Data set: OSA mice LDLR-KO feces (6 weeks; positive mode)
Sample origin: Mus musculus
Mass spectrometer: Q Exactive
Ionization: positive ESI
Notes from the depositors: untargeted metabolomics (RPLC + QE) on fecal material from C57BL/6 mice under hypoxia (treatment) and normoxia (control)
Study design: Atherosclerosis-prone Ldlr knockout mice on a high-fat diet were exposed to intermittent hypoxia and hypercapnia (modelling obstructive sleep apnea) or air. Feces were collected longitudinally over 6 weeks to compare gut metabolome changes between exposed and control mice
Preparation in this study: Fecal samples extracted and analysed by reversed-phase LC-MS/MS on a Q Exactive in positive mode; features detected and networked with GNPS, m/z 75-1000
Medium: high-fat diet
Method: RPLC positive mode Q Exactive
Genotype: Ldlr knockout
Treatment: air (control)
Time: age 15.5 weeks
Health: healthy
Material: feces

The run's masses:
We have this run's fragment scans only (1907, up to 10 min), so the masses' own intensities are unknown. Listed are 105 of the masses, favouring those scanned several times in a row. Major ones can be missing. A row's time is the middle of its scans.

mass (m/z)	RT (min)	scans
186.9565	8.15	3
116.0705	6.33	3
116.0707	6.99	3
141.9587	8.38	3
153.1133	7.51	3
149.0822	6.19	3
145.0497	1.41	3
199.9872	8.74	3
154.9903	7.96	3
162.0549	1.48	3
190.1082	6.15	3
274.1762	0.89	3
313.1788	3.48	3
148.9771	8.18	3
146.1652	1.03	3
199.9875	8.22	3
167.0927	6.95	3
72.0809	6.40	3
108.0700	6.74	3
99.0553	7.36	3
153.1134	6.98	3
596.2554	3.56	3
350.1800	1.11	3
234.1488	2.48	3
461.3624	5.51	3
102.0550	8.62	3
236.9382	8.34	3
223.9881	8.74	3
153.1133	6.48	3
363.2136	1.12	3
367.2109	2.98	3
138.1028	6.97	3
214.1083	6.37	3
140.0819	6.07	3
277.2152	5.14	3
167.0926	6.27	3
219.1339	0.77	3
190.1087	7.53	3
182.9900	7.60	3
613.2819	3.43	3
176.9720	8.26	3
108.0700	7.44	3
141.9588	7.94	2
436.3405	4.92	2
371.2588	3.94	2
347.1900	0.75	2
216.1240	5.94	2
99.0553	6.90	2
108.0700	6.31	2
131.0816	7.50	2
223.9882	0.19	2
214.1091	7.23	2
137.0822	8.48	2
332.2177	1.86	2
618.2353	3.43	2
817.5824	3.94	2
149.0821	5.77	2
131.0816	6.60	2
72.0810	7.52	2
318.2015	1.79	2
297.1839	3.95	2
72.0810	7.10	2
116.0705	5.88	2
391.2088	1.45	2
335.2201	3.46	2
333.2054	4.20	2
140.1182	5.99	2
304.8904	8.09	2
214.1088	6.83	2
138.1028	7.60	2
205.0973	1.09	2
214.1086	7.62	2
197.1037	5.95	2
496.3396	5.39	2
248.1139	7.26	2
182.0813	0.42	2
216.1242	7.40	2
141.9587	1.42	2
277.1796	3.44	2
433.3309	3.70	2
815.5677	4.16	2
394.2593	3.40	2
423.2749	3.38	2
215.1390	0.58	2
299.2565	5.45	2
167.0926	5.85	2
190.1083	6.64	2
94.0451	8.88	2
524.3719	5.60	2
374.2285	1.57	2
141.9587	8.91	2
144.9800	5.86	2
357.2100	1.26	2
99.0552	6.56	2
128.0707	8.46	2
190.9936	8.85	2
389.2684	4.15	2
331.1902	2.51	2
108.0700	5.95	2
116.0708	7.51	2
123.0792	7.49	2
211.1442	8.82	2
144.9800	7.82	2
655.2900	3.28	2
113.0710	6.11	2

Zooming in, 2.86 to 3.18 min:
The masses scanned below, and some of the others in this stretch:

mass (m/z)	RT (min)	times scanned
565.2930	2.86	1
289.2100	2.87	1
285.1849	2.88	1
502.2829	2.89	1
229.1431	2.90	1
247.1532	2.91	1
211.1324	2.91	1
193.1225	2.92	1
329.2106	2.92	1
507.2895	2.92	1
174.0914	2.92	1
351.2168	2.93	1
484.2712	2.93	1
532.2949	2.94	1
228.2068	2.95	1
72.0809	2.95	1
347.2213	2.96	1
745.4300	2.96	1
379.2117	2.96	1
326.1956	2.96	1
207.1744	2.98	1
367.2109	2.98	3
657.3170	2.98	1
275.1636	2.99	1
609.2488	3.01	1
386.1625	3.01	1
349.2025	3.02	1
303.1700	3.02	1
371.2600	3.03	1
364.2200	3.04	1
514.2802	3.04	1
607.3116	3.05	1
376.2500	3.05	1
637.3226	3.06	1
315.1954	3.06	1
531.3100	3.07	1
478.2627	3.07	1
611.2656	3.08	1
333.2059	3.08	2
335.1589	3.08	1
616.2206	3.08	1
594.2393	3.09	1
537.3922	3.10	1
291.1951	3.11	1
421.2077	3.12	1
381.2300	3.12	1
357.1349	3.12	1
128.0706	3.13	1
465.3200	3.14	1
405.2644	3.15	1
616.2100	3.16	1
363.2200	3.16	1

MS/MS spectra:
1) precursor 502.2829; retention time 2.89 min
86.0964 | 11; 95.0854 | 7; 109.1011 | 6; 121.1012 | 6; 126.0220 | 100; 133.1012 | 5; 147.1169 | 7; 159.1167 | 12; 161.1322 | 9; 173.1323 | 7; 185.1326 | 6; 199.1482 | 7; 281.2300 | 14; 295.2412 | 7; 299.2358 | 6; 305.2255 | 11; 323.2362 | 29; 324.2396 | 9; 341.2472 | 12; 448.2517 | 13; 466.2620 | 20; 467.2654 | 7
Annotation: Likely formula C25H43NO7S ([M+H]+, ion C25H44NO7S+). Confidence 0.98. Likely class: Steroids and steroid derivatives.
Peak formulas, by exact mass:
  m/z 466.2620 C25H40NO5S+ (loss of 2 H2O)
  m/z 448.2517 C25H38NO4S+ (loss of 3 H2O)
  m/z 341.2472 C23H33O2+
  m/z 323.2362 C23H31O+
  m/z 305.2255 C23H29+
  m/z 299.2358 C21H31O+
  m/z 295.2412 C22H31+
  m/z 281.2300 C18H33S+
  m/z 199.1482 C15H19+
  m/z 185.1326 C14H17+
  m/z 173.1323 C13H17+
  m/z 161.1322 C12H17+
  m/z 159.1167 C12H15+
  m/z 147.1169 C11H15+
  m/z 133.1012 C10H13+
  m/z 126.0220 C2H8NO3S+
  m/z 121.1012 C9H13+
  m/z 109.1011 C8H13+
  m/z 95.0854 C7H11+
  m/z 86.0964 C5H12N+
Ranked candidates for C25H43NO7S [M+H]+:
  CC(CC(=O)NCCS(=O)(=O)O)C1CCC2C3C(O)C(O)C4CC(O)CCC4(C)C3CCC12C (in silico) 0.13
  CC(CC(=O)NCCS(=O)(=O)O)C1CCC2C3C(O)CC4CC(O)CCC4(C)C3CC(O)C12C 0.06
  CC12CCC(O)CC1CC(O)C1C2CCC2(C)C(C(CO)CC(=O)NCCS(=O)(=O)O)CCC12 (in silico) 0.03
  none of these 0.78

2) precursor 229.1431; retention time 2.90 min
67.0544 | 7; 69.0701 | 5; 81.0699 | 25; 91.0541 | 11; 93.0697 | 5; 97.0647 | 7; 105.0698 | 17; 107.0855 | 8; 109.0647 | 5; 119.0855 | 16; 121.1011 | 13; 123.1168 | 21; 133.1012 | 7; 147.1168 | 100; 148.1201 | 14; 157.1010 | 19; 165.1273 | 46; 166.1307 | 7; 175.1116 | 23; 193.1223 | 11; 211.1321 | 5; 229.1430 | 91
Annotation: Composition C12H21O4+; not identified further. Confidence 1.00.
Peak formulas, by exact mass:
  m/z 229.1430 C12H21O4+ (precursor)
  m/z 211.1321 C12H19O3+ (loss of H2O)
  m/z 193.1223 C12H17O2+ (loss of 2 H2O)
  m/z 175.1116 C12H15O+ (loss of 3 H2O)
  m/z 165.1273 C11H17O+ (loss of CH2O2 + H2O)
  m/z 157.1010 C12H13+
  m/z 147.1168 C11H15+
  m/z 133.1012 C10H13+
  m/z 123.1168 C9H15+
  m/z 121.1011 C9H13+
  m/z 119.0855 C9H11+
  m/z 109.0647 C7H9O+
  m/z 107.0855 C8H11+
  m/z 105.0698 C8H9+
  m/z 97.0647 C6H9O+
  m/z 93.0697 C7H9+
  m/z 91.0541 C7H7+
  m/z 81.0699 C6H9+
  m/z 69.0701 C5H9+
  m/z 67.0544 C5H7+

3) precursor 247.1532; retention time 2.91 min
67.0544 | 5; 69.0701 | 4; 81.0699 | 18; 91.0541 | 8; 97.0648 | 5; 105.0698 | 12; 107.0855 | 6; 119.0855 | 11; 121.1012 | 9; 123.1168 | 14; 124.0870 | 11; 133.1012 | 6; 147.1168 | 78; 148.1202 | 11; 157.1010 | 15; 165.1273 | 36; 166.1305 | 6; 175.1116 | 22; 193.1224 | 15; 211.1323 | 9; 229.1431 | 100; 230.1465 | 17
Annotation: Likely formula C12H22O5 ([M+H]+, ion C12H23O5+). Confidence 0.99.
Peak formulas, by exact mass:
  m/z 229.1431 C12H21O4+ (loss of H2O)
  m/z 211.1323 C12H19O3+ (loss of 2 H2O)
  m/z 193.1224 C12H17O2+ (loss of 3 H2O)
  m/z 175.1116 C12H15O+
  m/z 165.1273 C11H17O+
  m/z 157.1010 C12H13+
  m/z 147.1168 C11H15+
  m/z 133.1012 C10H13+
  m/z 123.1168 C9H15+
  m/z 121.1012 C9H13+
  m/z 119.0855 C9H11+
  m/z 107.0855 C8H11+
  m/z 105.0698 C8H9+
  m/z 97.0648 C6H9O+
  m/z 91.0541 C7H7+
  m/z 81.0699 C6H9+
  m/z 69.0701 C5H9+
  m/z 67.0544 C5H7+
Ranked candidates for C12H22O5 [M+H]+:
  3-hydroxydodecanedioic acid, O=C(O)CCCCCCCCC(O)CC(=O)O 0.43
  6-hydroxydodecanedioic acid, O=C(O)CCCCCC(O)CCCCC(=O)O 0.08
  5-hydroxydodecanedioic acid, O=C(O)CCCCCCC(O)CCCC(=O)O 0.05
  none of these 0.44

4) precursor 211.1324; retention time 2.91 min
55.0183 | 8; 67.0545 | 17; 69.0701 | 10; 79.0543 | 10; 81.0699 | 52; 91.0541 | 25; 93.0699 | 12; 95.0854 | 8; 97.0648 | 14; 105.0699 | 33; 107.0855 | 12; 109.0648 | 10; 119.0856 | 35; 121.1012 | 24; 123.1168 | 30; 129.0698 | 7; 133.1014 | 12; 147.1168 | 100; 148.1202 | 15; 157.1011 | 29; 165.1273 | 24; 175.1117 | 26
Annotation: Elutes with scan 3, and together they fit one molecule, C12H22O5, as [M+H]+ there and [M+H-2H2O]+ here. The ion is then C12H19O3+.
Peak formulas, by exact mass:
  m/z 175.1117 C12H15O+ (loss of 2 H2O)
  m/z 165.1273 C11H17O+ (loss of CH2O2)
  m/z 157.1011 C12H13+ (loss of 3 H2O)
  m/z 147.1168 C11H15+ (loss of CH2O2 + H2O)
  m/z 133.1014 C10H13+ (loss of C2H6O3)
  m/z 129.0698 C10H9+
  m/z 123.1168 C9H15+ (loss of C3H4O3)
  m/z 121.1012 C9H13+ (loss of C3H6O3)
  m/z 119.0856 C9H11+ (loss of C3H8O3)
  m/z 109.0648 C7H9O+
  m/z 107.0855 C8H11+
  m/z 105.0699 C8H9+
  m/z 97.0648 C6H9O+
  m/z 95.0854 C7H11+
  m/z 93.0699 C7H9+
  m/z 91.0541 C7H7+
  m/z 81.0699 C6H9+
  m/z 79.0543 C6H7+
  m/z 69.0701 C5H9+
  m/z 67.0545 C5H7+
  m/z 55.0183 C3H3O+

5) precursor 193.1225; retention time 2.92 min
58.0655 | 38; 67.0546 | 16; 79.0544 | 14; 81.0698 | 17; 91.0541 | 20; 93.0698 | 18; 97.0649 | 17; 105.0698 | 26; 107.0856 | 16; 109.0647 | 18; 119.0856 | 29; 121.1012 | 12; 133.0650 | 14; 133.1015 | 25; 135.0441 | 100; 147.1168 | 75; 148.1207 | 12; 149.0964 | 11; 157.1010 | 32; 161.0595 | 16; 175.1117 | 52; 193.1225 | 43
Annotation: Composition C12H17O2+; not identified further. Possibly formed in the source. Confidence 1.00.
Peak formulas, by exact mass:
  m/z 193.1225 C12H17O2+ (precursor)
  m/z 175.1117 C12H15O+ (loss of H2O)
  m/z 157.1010 C12H13+ (loss of 2 H2O)
  m/z 149.0964 C10H13O+ (loss of C2H4O)
  m/z 147.1168 C11H15+ (loss of CH2O2)
  m/z 135.0441 C8H7O2+ (loss of C4H10)
  m/z 133.1015 C10H13+ (loss of C2H4O2)
  m/z 133.0650 C9H9O+ (loss of C3H8O)
  m/z 121.1012 C9H13+ (loss of C3H4O2)
  m/z 119.0856 C9H11+ (loss of C3H6O2)
  m/z 109.0647 C7H9O+ (loss of C5H8O)
  m/z 107.0856 C8H11+ (loss of C4H6O2)
  m/z 105.0698 C8H9+ (loss of C4H8O2)
  m/z 97.0649 C6H9O+ (loss of C6H8O)
  m/z 93.0698 C7H9+
  m/z 91.0541 C7H7+
  m/z 81.0698 C6H9+
  m/z 79.0544 C6H7+
  m/z 67.0546 C5H7+

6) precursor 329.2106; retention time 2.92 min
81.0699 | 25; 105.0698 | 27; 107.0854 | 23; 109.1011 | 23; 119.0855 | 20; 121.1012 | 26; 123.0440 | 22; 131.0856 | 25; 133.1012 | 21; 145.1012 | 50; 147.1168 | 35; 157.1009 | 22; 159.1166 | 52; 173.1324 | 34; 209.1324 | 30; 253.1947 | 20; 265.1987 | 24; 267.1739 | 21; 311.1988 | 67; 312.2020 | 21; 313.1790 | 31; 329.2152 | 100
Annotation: Composition C21H29O3+; not identified further. Confidence 1.00.
Peak formulas, by exact mass:
  m/z 313.1790 C20H25O3+ (loss of CH4)
  m/z 311.1988 C21H27O2+ (loss of H2O)
  m/z 267.1739 C19H23O+ (loss of C2H6O2)
  m/z 253.1947 C19H25+ (loss of C2H4O3)
  m/z 209.1324 C16H17+
  m/z 173.1324 C13H17+
  m/z 159.1166 C12H15+
  m/z 157.1009 C12H13+
  m/z 147.1168 C11H15+
  m/z 145.1012 C11H13+
  m/z 133.1012 C10H13+
  m/z 131.0856 C10H11+
  m/z 123.0440 C7H7O2+
  m/z 121.1012 C9H13+
  m/z 119.0855 C9H11+
  m/z 109.1011 C8H13+
  m/z 107.0854 C8H11+
  m/z 105.0698 C8H9+
  m/z 81.0699 C6H9+

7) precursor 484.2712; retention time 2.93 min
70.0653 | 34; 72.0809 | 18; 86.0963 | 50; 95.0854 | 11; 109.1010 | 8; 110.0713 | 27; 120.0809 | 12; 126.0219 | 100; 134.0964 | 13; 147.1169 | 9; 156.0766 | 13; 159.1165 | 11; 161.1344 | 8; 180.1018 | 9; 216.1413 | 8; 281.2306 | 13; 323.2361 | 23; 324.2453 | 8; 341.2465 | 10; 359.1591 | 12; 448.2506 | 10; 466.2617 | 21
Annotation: Comes out with scan 1, and the two masses fit one molecule, C25H43NO7S, as [M+H]+ there and [M+H-H2O]+ here. The ion is then C25H42NO6S+.
Peak formulas, by exact mass:
  m/z 466.2617 C25H40NO5S+ (loss of H2O)
  m/z 448.2506 C25H38NO4S+ (loss of 2 H2O)
  m/z 341.2465 C23H33O2+
  m/z 323.2361 C23H31O+
  m/z 281.2306 C18H33S+
  m/z 216.1413 C11H22NOS+
  m/z 180.1018 C10H14NO2+
  m/z 159.1165 C12H15+
  m/z 147.1169 C11H15+
  m/z 134.0964 C9H12N+
  m/z 126.0219 C2H8NO3S+
  m/z 120.0809 C8H10N+
  m/z 109.1010 C8H13+
  m/z 95.0854 C7H11+
  m/z 86.0963 C5H12N+
  m/z 72.0809 C4H10N+
  m/z 70.0653 C4H8N+

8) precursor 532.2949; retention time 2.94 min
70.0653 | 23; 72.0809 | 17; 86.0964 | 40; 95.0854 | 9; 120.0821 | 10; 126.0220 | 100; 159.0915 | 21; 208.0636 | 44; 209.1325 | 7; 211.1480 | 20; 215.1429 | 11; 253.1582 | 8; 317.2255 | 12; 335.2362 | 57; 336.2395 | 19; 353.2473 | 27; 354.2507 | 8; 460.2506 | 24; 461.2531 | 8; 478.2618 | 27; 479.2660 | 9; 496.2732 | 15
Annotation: Likely formula C26H45NO8S ([M+H]+, ion C26H46NO8S+). Confidence 0.94. Likely class: Steroids and steroid derivatives.
Peak formulas, by exact mass:
  m/z 496.2732 C26H42NO6S+ (loss of 2 H2O)
  m/z 478.2618 C26H40NO5S+ (loss of 3 H2O)
  m/z 460.2506 C26H38NO4S+
  m/z 353.2473 C24H33O2+
  m/z 335.2362 C24H31O+
  m/z 317.2255 C24H29+
  m/z 253.1582 C18H21O+
  m/z 215.1429 C15H19O+
  m/z 211.1480 C16H19+
  m/z 209.1325 C16H17+
  m/z 208.0636 C7H14NO4S+
  m/z 126.0220 C2H8NO3S+
  m/z 95.0854 C7H11+
  m/z 86.0964 C5H12N+
  m/z 72.0809 C4H10N+
  m/z 70.0653 C4H8N+
Ranked candidates for C26H45NO8S [M+H]+:
  CC(CCC(=O)NCCS(=O)(=O)O)C1CCC2(O)C3C(O)CC4CC(O)CC(O)C4(C)C3CCC12C 0.04
  CC(CCC(=O)NCCS(=O)(=O)O)C1CCC2C3C(O)C(O)C4CC(O)CCC4(C)C3CC(O)C12C (in silico) 0.03
  CC(CCC(=O)NCCS(=O)(=O)O)C1C(O)CC2C3C(O)C(O)C4CC(O)CCC4(C)C3CCC21C (in silico) 0.03
  none of these 0.90

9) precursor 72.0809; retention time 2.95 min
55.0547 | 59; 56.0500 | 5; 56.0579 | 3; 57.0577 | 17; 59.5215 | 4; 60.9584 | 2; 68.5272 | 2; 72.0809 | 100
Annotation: Composition C4H10N+; not identified further. Confidence 1.00.
Peak formulas, by exact mass:
  m/z 72.0809 C4H10N+ (precursor)
  m/z 56.0500 C3H6N+ (loss of CH4)
  m/z 55.0547 C4H7+ (loss of NH3)

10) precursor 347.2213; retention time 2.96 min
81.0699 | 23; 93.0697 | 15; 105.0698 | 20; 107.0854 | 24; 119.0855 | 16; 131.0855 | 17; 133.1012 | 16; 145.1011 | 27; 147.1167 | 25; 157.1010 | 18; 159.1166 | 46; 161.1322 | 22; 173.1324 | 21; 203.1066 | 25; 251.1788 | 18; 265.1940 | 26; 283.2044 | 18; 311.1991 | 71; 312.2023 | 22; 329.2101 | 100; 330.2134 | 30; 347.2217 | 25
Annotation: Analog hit: Digitoxigenin | CC12CCC(O)CC1CCC1C2CCC2(C)C(C3=CC(=O)OC3)CCC12O | [M+H]+ | delta -28.0313 | -C2H4. That gives C21H30O4 ([M+H]+). The formula is firmer than the structure.
Peak formulas, by exact mass:
  m/z 347.2217 C21H31O4+ (precursor)
  m/z 329.2101 C21H29O3+ (loss of H2O)
  m/z 311.1991 C21H27O2+ (loss of 2 H2O)
  m/z 265.1940 C20H25+
  m/z 251.1788 C19H23+
  m/z 203.1066 C13H15O2+
  m/z 173.1324 C13H17+
  m/z 161.1322 C12H17+
  m/z 159.1166 C12H15+
  m/z 157.1010 C12H13+
  m/z 147.1167 C11H15+
  m/z 145.1011 C11H13+
  m/z 133.1012 C10H13+
  m/z 131.0855 C10H11+
  m/z 119.0855 C9H11+
  m/z 107.0854 C8H11+
  m/z 105.0698 C8H9+
  m/z 93.0697 C7H9+
  m/z 81.0699 C6H9+

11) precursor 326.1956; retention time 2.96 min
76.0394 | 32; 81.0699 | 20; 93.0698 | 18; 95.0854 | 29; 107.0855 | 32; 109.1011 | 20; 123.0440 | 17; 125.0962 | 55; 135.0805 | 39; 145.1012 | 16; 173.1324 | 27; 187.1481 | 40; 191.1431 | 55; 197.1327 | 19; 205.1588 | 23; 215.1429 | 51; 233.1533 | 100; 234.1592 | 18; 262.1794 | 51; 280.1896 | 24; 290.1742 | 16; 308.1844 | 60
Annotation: Composition C17H28NO5+; not identified further. Confidence 0.98.
Peak formulas, by exact mass:
  m/z 308.1844 C17H26NO4+ (loss of H2O)
  m/z 290.1742 C17H24NO3+ (loss of 2 H2O)
  m/z 280.1896 C16H26NO3+ (loss of CH2O2)
  m/z 262.1794 C16H24NO2+ (loss of CH2O2 + H2O)
  m/z 233.1533 C15H21O2+ (loss of C2H7NO3)
  m/z 215.1429 C15H19O+
  m/z 205.1588 C14H21O+
  m/z 197.1327 C15H17+
  m/z 191.1431 C13H19O+
  m/z 187.1481 C14H19+
  m/z 173.1324 C13H17+
  m/z 145.1012 C11H13+
  m/z 135.0805 C9H11O+
  m/z 125.0962 C8H13O+
  m/z 123.0440 C7H7O2+
  m/z 109.1011 C8H13+
  m/z 107.0855 C8H11+
  m/z 95.0854 C7H11+
  m/z 93.0698 C7H9+
  m/z 81.0699 C6H9+
  m/z 76.0394 C2H6NO2+

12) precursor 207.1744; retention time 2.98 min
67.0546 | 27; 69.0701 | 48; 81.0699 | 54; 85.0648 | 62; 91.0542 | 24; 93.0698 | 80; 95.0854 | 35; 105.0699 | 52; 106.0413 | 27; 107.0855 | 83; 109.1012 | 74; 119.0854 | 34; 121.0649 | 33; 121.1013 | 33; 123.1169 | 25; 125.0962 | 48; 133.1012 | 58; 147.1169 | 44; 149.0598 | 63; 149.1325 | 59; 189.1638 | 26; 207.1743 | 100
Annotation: Likely formula C14H22O ([M+H]+, ion C14H23O+). Confidence 0.88.
Peak formulas, by exact mass:
  m/z 207.1743 C14H23O+ (precursor)
  m/z 189.1638 C14H21+ (loss of H2O)
  m/z 149.1325 C11H17+ (loss of C3H6O)
  m/z 147.1169 C11H15+ (loss of C3H8O)
  m/z 133.1012 C10H13+ (loss of C4H10O)
  m/z 125.0962 C8H13O+ (loss of C6H10)
  m/z 123.1169 C9H15+ (loss of C5H8O)
  m/z 121.1013 C9H13+ (loss of C5H10O)
  m/z 121.0649 C8H9O+ (loss of C6H14)
  m/z 119.0854 C9H11+ (loss of C5H12O)
  m/z 109.1012 C8H13+ (loss of C6H10O)
  m/z 107.0855 C8H11+
  m/z 105.0699 C8H9+
  m/z 95.0854 C7H11+
  m/z 93.0698 C7H9+
  m/z 91.0542 C7H7+
  m/z 85.0648 C5H9O+
  m/z 81.0699 C6H9+
  m/z 69.0701 C5H9+
  m/z 67.0546 C5H7+

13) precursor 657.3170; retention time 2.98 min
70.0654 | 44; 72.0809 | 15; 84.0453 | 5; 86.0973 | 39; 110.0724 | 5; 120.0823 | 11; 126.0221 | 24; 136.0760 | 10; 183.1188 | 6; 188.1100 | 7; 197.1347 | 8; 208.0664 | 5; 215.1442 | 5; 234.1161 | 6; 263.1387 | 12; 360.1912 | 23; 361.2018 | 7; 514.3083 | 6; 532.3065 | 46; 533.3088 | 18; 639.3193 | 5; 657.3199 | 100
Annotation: By mass alone: 86.0973 C5H12N+, 84.0453 C4H6NO+, 72.0809 C4H10N+, 70.0654 C4H8N+. Possible markers: 86.0973 (leucine or isoleucine immonium), 70.0654 (proline immonium). No confident formula. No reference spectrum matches.

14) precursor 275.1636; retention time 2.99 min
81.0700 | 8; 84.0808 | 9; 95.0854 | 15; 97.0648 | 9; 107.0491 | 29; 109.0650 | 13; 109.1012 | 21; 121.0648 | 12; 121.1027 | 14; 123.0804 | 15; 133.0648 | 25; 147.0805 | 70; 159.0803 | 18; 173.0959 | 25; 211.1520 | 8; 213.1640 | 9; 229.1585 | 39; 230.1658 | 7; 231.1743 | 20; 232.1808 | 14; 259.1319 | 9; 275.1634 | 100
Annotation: Neutral losses: CO2 to 231.1743, CH2O2 to 229.1585. By mass alone: 109.1012 C8H13+, 95.0854 C7H11+, 84.0808 C5H10N+, 81.0700 C6H9+. No confident formula. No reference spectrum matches.

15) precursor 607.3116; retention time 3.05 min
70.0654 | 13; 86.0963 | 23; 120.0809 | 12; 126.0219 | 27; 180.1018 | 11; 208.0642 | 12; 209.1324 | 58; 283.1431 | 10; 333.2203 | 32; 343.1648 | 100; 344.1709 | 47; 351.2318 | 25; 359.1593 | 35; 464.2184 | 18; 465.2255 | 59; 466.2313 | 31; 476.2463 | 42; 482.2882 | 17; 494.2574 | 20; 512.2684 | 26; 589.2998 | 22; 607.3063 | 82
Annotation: Neutral losses: H2O to 589.2998. By mass alone: 120.0809 C8H10N+, 86.0963 C5H12N+, 70.0654 C4H8N+. Possible markers: 86.0963 (leucine or isoleucine immonium). Candidate ion formulas, none certain: C33H43N4O7+, score 0.14. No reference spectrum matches.

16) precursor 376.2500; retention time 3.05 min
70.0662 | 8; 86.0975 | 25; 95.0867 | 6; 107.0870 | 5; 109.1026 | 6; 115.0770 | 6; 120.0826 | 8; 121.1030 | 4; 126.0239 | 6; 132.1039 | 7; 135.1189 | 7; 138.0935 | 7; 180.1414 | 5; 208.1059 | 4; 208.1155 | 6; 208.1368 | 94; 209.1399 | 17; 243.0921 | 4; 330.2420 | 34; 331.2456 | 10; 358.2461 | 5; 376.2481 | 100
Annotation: Best ion formula, uncertain: C22H34NO4+. This scan alone may not settle the call.

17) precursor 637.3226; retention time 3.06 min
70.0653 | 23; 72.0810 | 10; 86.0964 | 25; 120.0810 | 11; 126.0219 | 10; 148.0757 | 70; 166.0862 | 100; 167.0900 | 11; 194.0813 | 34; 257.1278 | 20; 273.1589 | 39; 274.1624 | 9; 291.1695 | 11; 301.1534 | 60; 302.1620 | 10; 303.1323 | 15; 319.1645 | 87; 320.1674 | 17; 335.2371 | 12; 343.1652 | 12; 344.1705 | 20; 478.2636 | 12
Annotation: Best ion formula, uncertain: C34H45N4O8+. Confidence 0.51.
Peak formulas, by exact mass:
  m/z 478.2636 C32H34N2O2+•
  m/z 344.1705 C16H26NO7+
  m/z 343.1652 C19H23N2O4+
  m/z 335.2371 C24H31O+
  m/z 319.1645 C17H23N2O4+
  m/z 303.1323 C16H19N2O4+
  m/z 301.1534 C17H21N2O3+
  m/z 291.1695 C16H23N2O3+
  m/z 273.1589 C16H21N2O2+
  m/z 257.1278 C15H17N2O2+
  m/z 194.0813 C10H12NO3+
  m/z 166.0862 C9H12NO2+
  m/z 148.0757 C9H10NO+
  m/z 120.0810 C8H10N+
  m/z 86.0964 C5H12N+
  m/z 72.0810 C4H10N+
  m/z 70.0653 C4H8N+

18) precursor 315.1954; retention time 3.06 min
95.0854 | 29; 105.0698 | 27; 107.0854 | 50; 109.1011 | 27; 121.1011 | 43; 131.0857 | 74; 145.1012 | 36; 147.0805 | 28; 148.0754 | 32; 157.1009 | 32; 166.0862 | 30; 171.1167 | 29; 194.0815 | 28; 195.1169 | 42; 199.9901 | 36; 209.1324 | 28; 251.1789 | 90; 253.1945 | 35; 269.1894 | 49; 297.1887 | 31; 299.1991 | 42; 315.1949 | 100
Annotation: Neutral losses: CH2O2 to 269.1894, CH2O2 + H2O to 251.1789. By mass alone: 171.1167 C13H15+, 157.1009 C12H13+, 145.1012 C11H13+, 131.0857 C10H11+, 121.1011 C9H13+, 109.1011 C8H13+, 107.0854 C8H11+, 105.0698 C8H9+, 95.0854 C7H11+. No confident formula. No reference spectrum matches.

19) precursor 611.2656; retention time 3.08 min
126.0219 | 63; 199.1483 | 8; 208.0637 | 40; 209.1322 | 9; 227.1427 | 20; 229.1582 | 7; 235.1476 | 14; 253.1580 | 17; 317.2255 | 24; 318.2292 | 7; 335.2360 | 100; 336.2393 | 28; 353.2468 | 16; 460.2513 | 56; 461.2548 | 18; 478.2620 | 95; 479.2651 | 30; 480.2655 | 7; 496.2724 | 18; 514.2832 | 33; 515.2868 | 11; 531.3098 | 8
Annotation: Likely formula C26H43NO10S2 ([M+NH4]+, ion C26H47N2O10S2+). Confidence 0.84. Likely class: Steroids and steroid derivatives.
Peak formulas, by exact mass:
  m/z 531.3098 C26H47N2O7S+ (loss of SO3)
  m/z 514.2832 C26H44NO7S+ (loss of H3NO3S)
  m/z 478.2620 C22H40NO10+
  m/z 460.2513 C22H38NO9+
  m/z 229.1582 C16H21O+
  m/z 227.1427 C16H19O+
  m/z 208.0637 C7H14NO4S+
  m/z 199.1483 C15H19+
  m/z 126.0219 C2H8NO3S+

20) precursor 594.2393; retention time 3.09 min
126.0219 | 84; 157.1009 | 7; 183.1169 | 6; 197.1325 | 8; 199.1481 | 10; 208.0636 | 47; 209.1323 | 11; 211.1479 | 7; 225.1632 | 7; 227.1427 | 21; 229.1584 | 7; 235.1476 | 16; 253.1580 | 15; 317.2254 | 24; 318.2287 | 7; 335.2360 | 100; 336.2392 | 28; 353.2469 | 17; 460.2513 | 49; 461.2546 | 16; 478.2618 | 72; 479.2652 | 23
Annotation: Comes out with scan 19, and the two masses fit one molecule, C26H43NO10S2, as [M+NH4]+ there and [M+H]+ here. That would make the ion C26H44NO10S2+.
Peak formulas, by exact mass:
  m/z 478.2618 C22H40NO10+
  m/z 460.2513 C22H38NO9+
  m/z 353.2469 C24H33O2+
  m/z 335.2360 C24H31O+
  m/z 317.2254 C24H29+
  m/z 253.1580 C18H21O+
  m/z 235.1476 C18H19+
  m/z 229.1584 C16H21O+
  m/z 227.1427 C16H19O+
  m/z 225.1632 C17H21+
  m/z 211.1479 C16H19+
  m/z 209.1323 C16H17+
  m/z 208.0636 C7H14NO4S+
  m/z 199.1481 C15H19+
  m/z 197.1325 C15H17+
  m/z 183.1169 C14H15+
  m/z 157.1009 C12H13+
  m/z 126.0219 C2H8NO3S+
Ranked candidates for C26H43NO10S2 [M+H]+:
  CC(CCC(=O)NCCS(=O)(=O)O)C1CCC2C3C(=O)CC4CC(OS(=O)(=O)O)CCC4(C)C3CC(O)C12C (in silico) 0.04
  CC(CCC(=O)NCCS(=O)(=O)O)C1CCC2C3C(OS(=O)(=O)O)CC4CC(=O)CCC4(C)C3CC(O)C12C (in silico) 0.03
  CC(CCC(=O)NCCS(=O)(=O)O)C1CCC2C3C(O)CC4CC(=O)CCC4(C)C3CC(OS(=O)(=O)O)C12C (in silico) 0.03
  none of these 0.90

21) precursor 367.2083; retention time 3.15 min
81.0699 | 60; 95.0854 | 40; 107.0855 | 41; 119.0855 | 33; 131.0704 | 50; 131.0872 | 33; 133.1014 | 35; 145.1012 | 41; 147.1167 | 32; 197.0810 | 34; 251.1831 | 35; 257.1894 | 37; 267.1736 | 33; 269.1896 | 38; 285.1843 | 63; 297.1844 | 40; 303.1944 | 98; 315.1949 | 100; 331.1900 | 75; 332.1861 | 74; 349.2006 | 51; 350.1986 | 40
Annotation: By mass alone: 147.1167 C11H15+, 145.1012 C11H13+, 133.1014 C10H13+, 119.0855 C9H11+, 107.0855 C8H11+, 95.0854 C7H11+, 81.0699 C6H9+. No confident formula. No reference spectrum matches.

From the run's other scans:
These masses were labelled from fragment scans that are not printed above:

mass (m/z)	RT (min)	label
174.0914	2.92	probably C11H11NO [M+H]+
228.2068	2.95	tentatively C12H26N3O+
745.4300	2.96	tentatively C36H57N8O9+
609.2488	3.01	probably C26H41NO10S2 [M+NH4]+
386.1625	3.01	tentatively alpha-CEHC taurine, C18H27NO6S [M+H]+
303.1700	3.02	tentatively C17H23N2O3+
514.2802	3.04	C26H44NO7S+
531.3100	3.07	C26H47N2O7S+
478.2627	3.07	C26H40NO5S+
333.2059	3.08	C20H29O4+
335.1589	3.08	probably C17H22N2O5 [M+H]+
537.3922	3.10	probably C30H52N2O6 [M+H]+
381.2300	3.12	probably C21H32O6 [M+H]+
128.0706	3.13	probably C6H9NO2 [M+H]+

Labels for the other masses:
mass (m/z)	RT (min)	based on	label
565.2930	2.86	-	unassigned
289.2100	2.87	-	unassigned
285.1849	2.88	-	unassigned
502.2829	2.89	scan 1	probably C25H43NO7S [M+H]+
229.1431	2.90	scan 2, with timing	probably [M+H-H2O]+ of the molecule that gives 247.1532 (C12H22O5)
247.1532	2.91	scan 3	probably C12H22O5 [M+H]+
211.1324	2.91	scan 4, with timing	probably [M+H-2H2O]+ of the molecule that gives 247.1532 (C12H22O5)
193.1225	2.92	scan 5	C12H17O2+
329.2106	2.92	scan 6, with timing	probably [M+H-H2O]+ of the molecule that gives 347.2213 (C21H30O4)
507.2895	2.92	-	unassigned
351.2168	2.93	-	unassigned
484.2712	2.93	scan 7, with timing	probably [M+H-H2O]+ of the molecule that gives 502.2829 (C25H43NO7S)
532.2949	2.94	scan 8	probably C26H45NO8S [M+H]+
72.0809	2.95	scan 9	C4H10N+
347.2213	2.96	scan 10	probably C21H30O4 [M+H]+
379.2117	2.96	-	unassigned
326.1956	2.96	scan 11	C17H28NO5+
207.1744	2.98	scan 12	probably C14H22O [M+H]+
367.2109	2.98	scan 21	unassigned
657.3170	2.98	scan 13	unassigned
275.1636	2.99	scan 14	unassigned
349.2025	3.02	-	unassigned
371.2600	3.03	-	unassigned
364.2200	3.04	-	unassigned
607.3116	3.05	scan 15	unassigned
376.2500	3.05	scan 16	tentatively C22H34NO4+
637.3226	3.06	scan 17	tentatively C34H45N4O8+
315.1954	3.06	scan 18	unassigned
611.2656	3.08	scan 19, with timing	probably [M+NH4]+ of the molecule that gives 594.2393 (C26H43NO10S2)
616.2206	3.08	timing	probably [M+Na]+ of the molecule that gives 594.2393 (C26H43NO10S2)
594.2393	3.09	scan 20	probably C26H43NO10S2 [M+H]+
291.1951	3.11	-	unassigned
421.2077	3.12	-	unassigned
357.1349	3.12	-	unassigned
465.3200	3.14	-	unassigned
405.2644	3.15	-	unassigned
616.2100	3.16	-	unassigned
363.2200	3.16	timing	probably [M+H-H2O]+ of the molecule that gives 381.2300 (C21H32O6)

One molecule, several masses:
- At 2.89 min, 2 masses probably come from one molecule, C25H43NO7S: 502.2829 [M+H]+ and 484.2712 [M+H-H2O]+.
- At 2.91 min, 3 masses probably come from one molecule, C12H22O5: 247.1532 [M+H]+, 229.1431 [M+H-H2O]+ and 211.1324 [M+H-2H2O]+.
- At 2.96 min, 2 masses probably come from one molecule, C21H30O4: 347.2213 [M+H]+ and 329.2106 [M+H-H2O]+.
- At 3.09 min, 3 masses probably come from one molecule, C26H43NO10S2: 594.2393 [M+H]+, 616.2206 [M+Na]+ and 611.2656 [M+NH4]+.
- At 3.12 min, 2 masses probably come from one molecule, C21H32O6: 381.2300 [M+H]+ and 363.2200 [M+H-H2O]+.